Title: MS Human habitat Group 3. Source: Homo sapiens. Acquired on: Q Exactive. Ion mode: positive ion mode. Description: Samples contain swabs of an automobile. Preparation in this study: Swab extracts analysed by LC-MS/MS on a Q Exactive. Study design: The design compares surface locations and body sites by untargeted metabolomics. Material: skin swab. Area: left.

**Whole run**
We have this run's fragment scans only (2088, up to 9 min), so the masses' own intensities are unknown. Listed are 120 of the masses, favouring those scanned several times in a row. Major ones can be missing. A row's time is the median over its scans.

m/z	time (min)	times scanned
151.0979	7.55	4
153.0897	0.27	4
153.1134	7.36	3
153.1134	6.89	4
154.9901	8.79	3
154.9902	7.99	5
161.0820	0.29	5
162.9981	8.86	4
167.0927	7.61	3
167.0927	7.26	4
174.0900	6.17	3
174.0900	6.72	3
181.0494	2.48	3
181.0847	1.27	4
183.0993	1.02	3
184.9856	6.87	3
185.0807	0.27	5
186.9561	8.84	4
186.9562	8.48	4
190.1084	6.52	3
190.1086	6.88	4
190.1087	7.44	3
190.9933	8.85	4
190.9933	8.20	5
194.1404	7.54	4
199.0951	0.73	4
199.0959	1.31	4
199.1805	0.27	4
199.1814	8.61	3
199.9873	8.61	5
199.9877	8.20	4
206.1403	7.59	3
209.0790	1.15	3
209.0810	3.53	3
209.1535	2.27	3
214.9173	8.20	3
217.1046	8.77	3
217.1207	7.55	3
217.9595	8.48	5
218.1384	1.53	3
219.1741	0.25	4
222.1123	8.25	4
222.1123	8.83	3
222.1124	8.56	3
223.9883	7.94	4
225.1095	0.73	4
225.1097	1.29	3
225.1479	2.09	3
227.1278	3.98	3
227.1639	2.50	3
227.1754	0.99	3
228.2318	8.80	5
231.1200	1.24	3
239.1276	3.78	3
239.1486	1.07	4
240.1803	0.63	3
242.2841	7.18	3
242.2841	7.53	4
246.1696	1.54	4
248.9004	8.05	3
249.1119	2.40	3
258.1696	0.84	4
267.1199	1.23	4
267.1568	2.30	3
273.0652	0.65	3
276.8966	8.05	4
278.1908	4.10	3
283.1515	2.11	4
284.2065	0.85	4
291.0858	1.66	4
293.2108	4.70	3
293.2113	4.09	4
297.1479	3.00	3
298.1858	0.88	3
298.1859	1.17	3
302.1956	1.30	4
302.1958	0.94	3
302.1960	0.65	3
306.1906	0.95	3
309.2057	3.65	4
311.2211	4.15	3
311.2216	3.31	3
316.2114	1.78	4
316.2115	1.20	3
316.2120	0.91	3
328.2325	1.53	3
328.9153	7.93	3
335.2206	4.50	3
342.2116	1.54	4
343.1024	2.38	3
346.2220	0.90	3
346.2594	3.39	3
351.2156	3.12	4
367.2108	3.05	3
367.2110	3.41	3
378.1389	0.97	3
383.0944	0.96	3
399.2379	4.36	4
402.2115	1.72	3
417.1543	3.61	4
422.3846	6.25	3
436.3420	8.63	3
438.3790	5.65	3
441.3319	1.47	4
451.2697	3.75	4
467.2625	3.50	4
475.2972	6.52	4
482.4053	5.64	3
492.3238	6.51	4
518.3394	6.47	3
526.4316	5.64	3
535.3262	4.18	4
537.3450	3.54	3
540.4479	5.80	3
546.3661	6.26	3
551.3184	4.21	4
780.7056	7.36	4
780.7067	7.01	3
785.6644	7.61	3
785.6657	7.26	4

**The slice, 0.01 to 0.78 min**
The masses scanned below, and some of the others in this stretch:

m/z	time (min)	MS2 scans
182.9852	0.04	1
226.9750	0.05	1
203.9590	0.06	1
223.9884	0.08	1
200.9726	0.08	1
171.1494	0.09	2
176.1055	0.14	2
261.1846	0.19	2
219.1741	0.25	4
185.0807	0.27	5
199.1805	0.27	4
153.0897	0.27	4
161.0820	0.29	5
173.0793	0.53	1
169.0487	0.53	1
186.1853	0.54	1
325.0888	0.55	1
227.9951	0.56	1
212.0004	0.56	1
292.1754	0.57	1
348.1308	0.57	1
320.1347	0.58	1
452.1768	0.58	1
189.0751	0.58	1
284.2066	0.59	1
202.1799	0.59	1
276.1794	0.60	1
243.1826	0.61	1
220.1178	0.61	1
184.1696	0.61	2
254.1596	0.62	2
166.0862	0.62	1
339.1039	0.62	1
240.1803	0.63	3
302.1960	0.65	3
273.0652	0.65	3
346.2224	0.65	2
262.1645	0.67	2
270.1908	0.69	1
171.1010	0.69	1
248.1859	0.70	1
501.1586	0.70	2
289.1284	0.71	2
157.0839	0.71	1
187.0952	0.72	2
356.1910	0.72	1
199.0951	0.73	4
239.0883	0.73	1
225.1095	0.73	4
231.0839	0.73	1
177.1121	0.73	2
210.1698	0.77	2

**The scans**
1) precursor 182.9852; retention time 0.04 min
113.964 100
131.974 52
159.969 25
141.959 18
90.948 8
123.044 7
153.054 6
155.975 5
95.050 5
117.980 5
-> Reads as inorganic or metal-containing ion.

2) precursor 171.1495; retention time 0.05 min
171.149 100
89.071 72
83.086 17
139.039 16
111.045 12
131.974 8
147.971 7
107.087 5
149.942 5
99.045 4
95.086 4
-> C9H19N2O+; most likely C9H18N2O as [M+H]+. No structure assigned.
Fragment ions:
- 171.149 C9H19N2O+ precursor
- 95.086 C7H11+ (C2H8N2O lost)
- 89.071 C3H9N2O+ (C6H10 lost)
- 83.086 C6H11+ (C3H8N2O lost)
Structure candidates for C9H18N2O [M+H]+, most likely first:
- 3-Cyclohexyl-1,1-dimethylurea, CN(C)C(=O)NC1CCCCC1, p=24%
- 1-Cyclohexyl-3-ethylurea, CCNC(=O)NC1CCCCC1, p=5%
- none of these, p=71%

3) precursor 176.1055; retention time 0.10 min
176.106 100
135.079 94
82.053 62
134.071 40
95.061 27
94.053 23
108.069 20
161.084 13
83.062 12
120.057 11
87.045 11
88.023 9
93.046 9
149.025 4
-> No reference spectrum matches. No formula scored well. By mass alone: 134.071 C7H8N3+.

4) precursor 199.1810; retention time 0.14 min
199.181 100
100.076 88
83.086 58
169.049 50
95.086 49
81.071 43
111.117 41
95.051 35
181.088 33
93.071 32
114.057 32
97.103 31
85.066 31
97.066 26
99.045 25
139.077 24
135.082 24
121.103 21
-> Best ion formula, uncertain: C11H23N2O+. The call may need more than this one scan.

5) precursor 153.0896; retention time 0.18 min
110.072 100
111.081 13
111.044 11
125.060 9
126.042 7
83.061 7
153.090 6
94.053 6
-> C9H13O2+; most likely C9H12O2 as [M+H]+. No structure assigned.

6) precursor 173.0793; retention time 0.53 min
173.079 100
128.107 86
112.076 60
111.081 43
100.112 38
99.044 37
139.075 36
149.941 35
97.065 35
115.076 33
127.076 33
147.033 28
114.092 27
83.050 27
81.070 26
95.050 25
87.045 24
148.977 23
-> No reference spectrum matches. No formula scored well. By mass alone: 127.076 C7H11O2+, 115.076 C6H11O2+, 111.081 C7H11O+, 99.044 C5H7O2+, 97.065 C6H9O+, 87.045 C4H7O2+.

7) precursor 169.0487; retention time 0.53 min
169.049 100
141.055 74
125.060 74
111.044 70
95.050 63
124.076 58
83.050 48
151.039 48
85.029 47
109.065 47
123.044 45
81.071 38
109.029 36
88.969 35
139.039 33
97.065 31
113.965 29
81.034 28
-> Ion formula C8H9O4+; adduct and structure open. This scan alone may not settle the call.
Fragment ions:
- 169.049 C8H9O4+ precursor
- 151.039 C8H7O3+ (H2O lost)
- 141.055 C7H9O3+ (CO lost)
- 139.039 C7H7O3+ (CH2O lost)
- 125.060 C7H9O2+ (CO2 lost)
- 123.044 C7H7O2+ (CH2O2 lost)
- 111.044 C6H7O2+ (C2H2O2 lost)
- 109.029 C6H5O2+ (C2H4O2 lost)
- 97.065 C6H9O+ (C2O3 lost)
- 95.050 C6H7O+ (C2H2O3 lost)
- 85.029 C4H5O2+ (C4H4O2 lost)
- 83.050 C5H7O+ (C3H2O3 lost)
- 81.071 C6H9+ (C2O4 lost)
- 81.034 C5H5O+ (C3H4O3 lost)

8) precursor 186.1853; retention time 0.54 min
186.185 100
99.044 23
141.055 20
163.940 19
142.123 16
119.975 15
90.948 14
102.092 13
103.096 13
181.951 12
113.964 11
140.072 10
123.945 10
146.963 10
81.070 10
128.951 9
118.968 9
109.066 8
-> Ion formula C11H24NO+; adduct and structure open. This scan alone may not settle the call.

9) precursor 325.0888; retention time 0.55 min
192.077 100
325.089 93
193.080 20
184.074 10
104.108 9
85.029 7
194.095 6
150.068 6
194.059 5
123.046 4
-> Best ion formula, uncertain: C13H18NaO8+. This scan alone may not settle the call.
Fragment ions:
- 325.089 C13H18NaO8+ precursor
- 85.029 C4H5O2+

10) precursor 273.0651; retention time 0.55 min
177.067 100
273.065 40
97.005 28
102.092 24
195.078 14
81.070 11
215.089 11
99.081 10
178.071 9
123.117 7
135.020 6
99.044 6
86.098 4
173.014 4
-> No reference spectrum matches. No formula scored well. By mass alone: 102.092 C5H12NO+, 99.081 C6H11O+, 99.044 C5H7O2+, 81.070 C6H9+.

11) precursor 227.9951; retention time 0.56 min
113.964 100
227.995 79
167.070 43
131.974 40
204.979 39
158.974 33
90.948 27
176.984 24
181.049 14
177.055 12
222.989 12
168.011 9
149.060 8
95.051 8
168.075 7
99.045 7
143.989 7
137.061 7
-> Reads as iron adduct ion (FeC7H10NO4+).

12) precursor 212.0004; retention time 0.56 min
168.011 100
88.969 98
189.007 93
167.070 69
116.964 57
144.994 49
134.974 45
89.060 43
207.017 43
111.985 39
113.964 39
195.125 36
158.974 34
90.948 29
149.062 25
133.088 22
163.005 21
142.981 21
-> Reads as iron adduct ion (FeC7H10NO3+). This scan alone may not settle the call.

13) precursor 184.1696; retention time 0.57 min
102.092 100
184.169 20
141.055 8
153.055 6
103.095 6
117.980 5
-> C11H22NO+; most likely C11H21NO as [M+H]+. No structure assigned.
Fragment ions:
- 184.169 C11H22NO+ precursor
- 102.092 C5H12NO+ (C6H10 lost)

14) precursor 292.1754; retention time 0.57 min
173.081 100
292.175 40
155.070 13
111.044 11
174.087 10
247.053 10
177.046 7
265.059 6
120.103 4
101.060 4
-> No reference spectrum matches. Ranked ion formulas (unconfirmed): C13H26NO6+, score 0.55. If C13H26NO6+: peaks explained: 173.081 C8H13O4+, 155.070 C8H11O3+, 111.044 C6H7O2+, 101.060 C5H9O2+.

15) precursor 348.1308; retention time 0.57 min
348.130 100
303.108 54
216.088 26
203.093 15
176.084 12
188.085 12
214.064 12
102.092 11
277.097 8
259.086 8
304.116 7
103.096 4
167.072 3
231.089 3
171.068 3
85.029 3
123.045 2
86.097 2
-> Likely Kinetin Riboside, OCC1OC(n2cnc3c(NCc4ccco4)ncnc32)C(O)C1O or a close isomer (C15H17N5O5, [M+H]+).
Fragment ions:
- 348.130 C15H18N5O5+ precursor
- 304.116 C14H16N4O4+•
- 303.108 C14H15N4O4+ (CH3NO lost)
- 277.097 C15H11N5O+•
- 259.086 C15H9N5+•
- 216.088 C10H10N5O+ (C5H8O4 lost)
- 203.093 C10H11N4O+ (C5H7NO4 lost)
- 176.084 C11H12O2+•
- 171.068 C9H7N4+ (C6H11NO5 lost)
- 102.092 C5H12NO+
- 86.097 C5H12N+
- 85.029 C4H5O2+
Structure candidates for C15H17N5O5 [M+H]+, most likely first:
- Kinetin Riboside, OCC1OC(n2cnc3c(NCc4ccco4)ncnc32)C(O)C1O, p=47%
- CC#Cc1nc(N)c2c(C(N)=O)cn(C3OC(CO)C(O)C3O)c2n1, p=6%
- none of these, p=47%

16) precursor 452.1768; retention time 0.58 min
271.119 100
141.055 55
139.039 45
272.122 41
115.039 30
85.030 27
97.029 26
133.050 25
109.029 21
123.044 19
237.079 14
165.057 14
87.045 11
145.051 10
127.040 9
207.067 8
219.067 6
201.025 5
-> [M+NH4]+ of C18H26O12; a weak lead is COc1cc(OC2OC(COC3OCC(O)(CO)C3O)C(O)C(O)C2O)ccc1O or something close to it.
Fragment ions:
- 271.119 C13H19O6+ (C5H11NO6 lost)
- 237.079 C15H11NO2+•
- 165.057 C12H7N+•
- 141.055 C7H9O3+
- 139.039 C7H7O3+
- 133.050 C5H9O4+
- 123.044 C7H7O2+
- 115.039 C5H7O3+
- 109.029 C6H5O2+
- 97.029 C5H5O2+

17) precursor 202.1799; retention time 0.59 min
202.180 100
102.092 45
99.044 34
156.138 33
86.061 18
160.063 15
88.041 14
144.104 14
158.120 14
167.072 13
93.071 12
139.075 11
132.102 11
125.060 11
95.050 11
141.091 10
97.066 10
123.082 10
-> C11H24NO2+; most likely C11H23NO2 as [M+H]+. No structure assigned.

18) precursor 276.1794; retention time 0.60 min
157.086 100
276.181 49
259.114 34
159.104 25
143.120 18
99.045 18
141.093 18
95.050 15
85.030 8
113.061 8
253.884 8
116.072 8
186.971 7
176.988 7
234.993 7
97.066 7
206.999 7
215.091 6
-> Best ion formula, uncertain: C13H26NO5+.
Fragment ions:
- 276.181 C13H26NO5+ precursor
- 159.104 C11H13N+•
- 157.086 C8H13O3+ (C5H13NO2 lost)
- 113.061 C6H9O2+ (C7H17NO3 lost)
- 95.050 C6H7O+

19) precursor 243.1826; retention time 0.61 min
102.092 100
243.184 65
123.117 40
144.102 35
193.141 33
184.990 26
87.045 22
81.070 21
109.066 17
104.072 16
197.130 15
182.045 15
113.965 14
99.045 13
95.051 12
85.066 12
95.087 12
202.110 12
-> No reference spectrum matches. No formula scored well. By mass alone: 144.102 C7H14NO2+, 123.117 C9H15+, 102.092 C5H12NO+, 81.070 C6H9+.

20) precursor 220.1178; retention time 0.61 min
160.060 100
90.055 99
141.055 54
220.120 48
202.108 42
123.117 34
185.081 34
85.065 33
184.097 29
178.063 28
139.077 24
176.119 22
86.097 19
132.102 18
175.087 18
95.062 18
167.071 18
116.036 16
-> C9H18NO5+; most likely C9H17NO5 as [M+H]+. No structure assigned.
Fragment ions:
- 220.120 C9H18NO5+ precursor
- 202.108 C9H16NO4+ (H2O lost)
- 185.081 C9H13O4+ (H2O + NH3 lost)
- 184.097 C9H14NO3+ (2 H2O lost)
- 167.071 C9H11O3+ (2 H2O + NH3 lost)
- 160.060 C6H10NO4+ (C3H8O lost)
- 141.055 C7H9O3+
- 132.102 C6H14NO2+ (C3H4O3 lost)
- 90.055 C3H8NO2+ (C6H10O3 lost)
- 86.097 C5H12N+ (C4H6O5 lost)
- 85.065 C5H9O+ (C4H9NO4 lost)

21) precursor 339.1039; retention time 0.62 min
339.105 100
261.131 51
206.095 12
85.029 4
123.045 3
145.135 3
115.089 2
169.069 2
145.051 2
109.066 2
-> Best ion formula, uncertain: C14H20NaO8+. This scan alone may not settle the call.

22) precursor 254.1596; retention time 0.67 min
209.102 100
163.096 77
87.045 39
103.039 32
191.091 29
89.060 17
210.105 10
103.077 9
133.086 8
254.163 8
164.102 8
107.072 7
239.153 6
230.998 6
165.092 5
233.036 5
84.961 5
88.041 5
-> C10H24NO6+; most likely C10H20O6 as [M+NH4]+. No structure assigned.
Fragment ions:
- 209.102 C8H17O6+ (C2H7N lost)
- 191.091 C8H15O5+
- 165.092 C10H13O2+
- 163.096 C7H15O4+ (C3H9NO2 lost)
- 103.039 C4H7O3+
- 89.060 C4H9O2+ (C6H15NO4 lost)
- 87.045 C4H7O2+

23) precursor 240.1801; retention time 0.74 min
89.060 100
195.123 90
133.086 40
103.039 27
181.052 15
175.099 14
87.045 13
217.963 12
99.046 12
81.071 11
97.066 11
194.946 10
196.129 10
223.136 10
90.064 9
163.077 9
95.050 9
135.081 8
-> [M+NH4]+ of C10H22O5, probably 3,6,9,12-Tetraoxatetradecan-1-ol, CCOCCOCCOCCOCCO. Class: Organooxygen compounds. This scan alone may not settle the call.
Fragment ions:
- 195.123 C8H19O5+ (C2H7N lost)
- 103.039 C4H7O3+
- 89.060 C4H9O2+
Structure candidates for C10H22O5 [M+NH4]+, most likely first:
- 3,6,9,12-Tetraoxatetradecan-1-ol, CCOCCOCCOCCOCCO, p=72%
- none of these, p=28%

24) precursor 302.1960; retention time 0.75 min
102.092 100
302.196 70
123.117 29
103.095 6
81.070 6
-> [M+H]+ of C15H27NO5; best candidate, uncertain: CC1(C)CC(OC(=O)CCC(=O)O)CC(C)(C)N1CCO.
Fragment ions:
- 302.196 C15H28NO5+ precursor
- 123.117 C9H15+ (C6H13NO5 lost)
- 102.092 C5H12NO+
- 81.070 C6H9+
Structure candidates for C15H27NO5 [M+H]+, most likely first:
- CC1(C)CC(OC(=O)CCC(=O)O)CC(C)(C)N1CCO, p=66%
- CC1(C)CC(O)CC(C)(C)N1CCOC(=O)CCC(=O)O, p=5%
- CCON1C(C)(C)CC(OC(=O)CCC(=O)O)CC1(C)C, p=4%
- CC(O)N1C(C)(C)CC(OC(=O)CCC(=O)O)CC1(C)C, p=3%
- none of these, p=22%

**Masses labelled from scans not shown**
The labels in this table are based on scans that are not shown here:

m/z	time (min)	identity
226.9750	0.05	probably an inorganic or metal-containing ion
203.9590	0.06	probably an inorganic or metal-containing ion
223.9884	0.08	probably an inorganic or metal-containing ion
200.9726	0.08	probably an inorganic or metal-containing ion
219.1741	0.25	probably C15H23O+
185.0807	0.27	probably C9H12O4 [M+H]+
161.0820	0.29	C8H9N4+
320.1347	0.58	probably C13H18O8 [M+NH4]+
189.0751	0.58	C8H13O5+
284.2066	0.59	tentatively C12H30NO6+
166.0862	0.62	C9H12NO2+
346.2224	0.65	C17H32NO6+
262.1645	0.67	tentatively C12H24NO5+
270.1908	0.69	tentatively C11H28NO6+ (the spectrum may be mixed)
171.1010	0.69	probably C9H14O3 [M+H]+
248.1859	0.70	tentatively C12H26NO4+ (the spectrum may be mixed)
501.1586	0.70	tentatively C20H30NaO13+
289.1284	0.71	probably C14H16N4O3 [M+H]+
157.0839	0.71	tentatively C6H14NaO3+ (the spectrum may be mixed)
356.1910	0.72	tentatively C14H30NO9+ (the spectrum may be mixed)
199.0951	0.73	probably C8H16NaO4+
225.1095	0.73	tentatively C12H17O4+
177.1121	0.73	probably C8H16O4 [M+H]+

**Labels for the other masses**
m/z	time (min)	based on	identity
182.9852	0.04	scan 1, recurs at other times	probably an inorganic or metal-containing ion (perhaps background, or a peak's tail)
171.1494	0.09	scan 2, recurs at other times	probably C9H18N2O [M+H]+ (perhaps background, or a peak's tail)
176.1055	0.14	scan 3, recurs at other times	unassigned (perhaps background, or a peak's tail)
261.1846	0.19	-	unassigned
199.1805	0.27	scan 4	tentatively C11H23N2O+
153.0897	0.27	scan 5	probably C9H12O2 [M+H]+
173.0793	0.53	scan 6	unassigned
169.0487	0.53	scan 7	probably C8H9O4+
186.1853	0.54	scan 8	probably C11H24NO+
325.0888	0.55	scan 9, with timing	probably [M+Na]+ of the molecule that gives 320.1347 (C13H18O8)
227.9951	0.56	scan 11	probably an iron adduct ion
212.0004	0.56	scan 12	probably an iron adduct ion
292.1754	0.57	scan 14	unassigned
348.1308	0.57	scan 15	likely Kinetin Riboside or an isomer, C15H17N5O5 [M+H]+
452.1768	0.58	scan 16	tentatively COc1cc(OC2OC(COC3OCC(O)(CO)C3O)C(O)C(O)C2O)ccc1O or an isomer, C18H26O12 [M+NH4]+
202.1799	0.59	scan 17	probably C11H23NO2 [M+H]+
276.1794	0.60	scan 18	tentatively C13H26NO5+
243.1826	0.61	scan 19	unassigned
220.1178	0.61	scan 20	probably C9H17NO5 [M+H]+
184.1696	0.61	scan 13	probably C11H21NO [M+H]+
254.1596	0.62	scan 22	probably C10H20O6 [M+NH4]+
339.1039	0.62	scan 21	tentatively C14H20NaO8+
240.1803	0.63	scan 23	likely 3,6,9,12-Tetraoxatetradecan-1-ol, C10H22O5 [M+NH4]+, usually a lab contaminant
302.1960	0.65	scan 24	tentatively CC1(C)CC(OC(=O)CCC(=O)O)CC(C)(C)N1CCO, C15H27NO5 [M+H]+, usually a lab contaminant
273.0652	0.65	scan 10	unassigned
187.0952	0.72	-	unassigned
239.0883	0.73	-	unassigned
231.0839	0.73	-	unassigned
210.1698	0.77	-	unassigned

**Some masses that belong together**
- At 0.58 min, 2 masses probably come from one molecule, C13H18O8: 320.1347 [M+NH4]+ and 325.0888 [M+Na]+.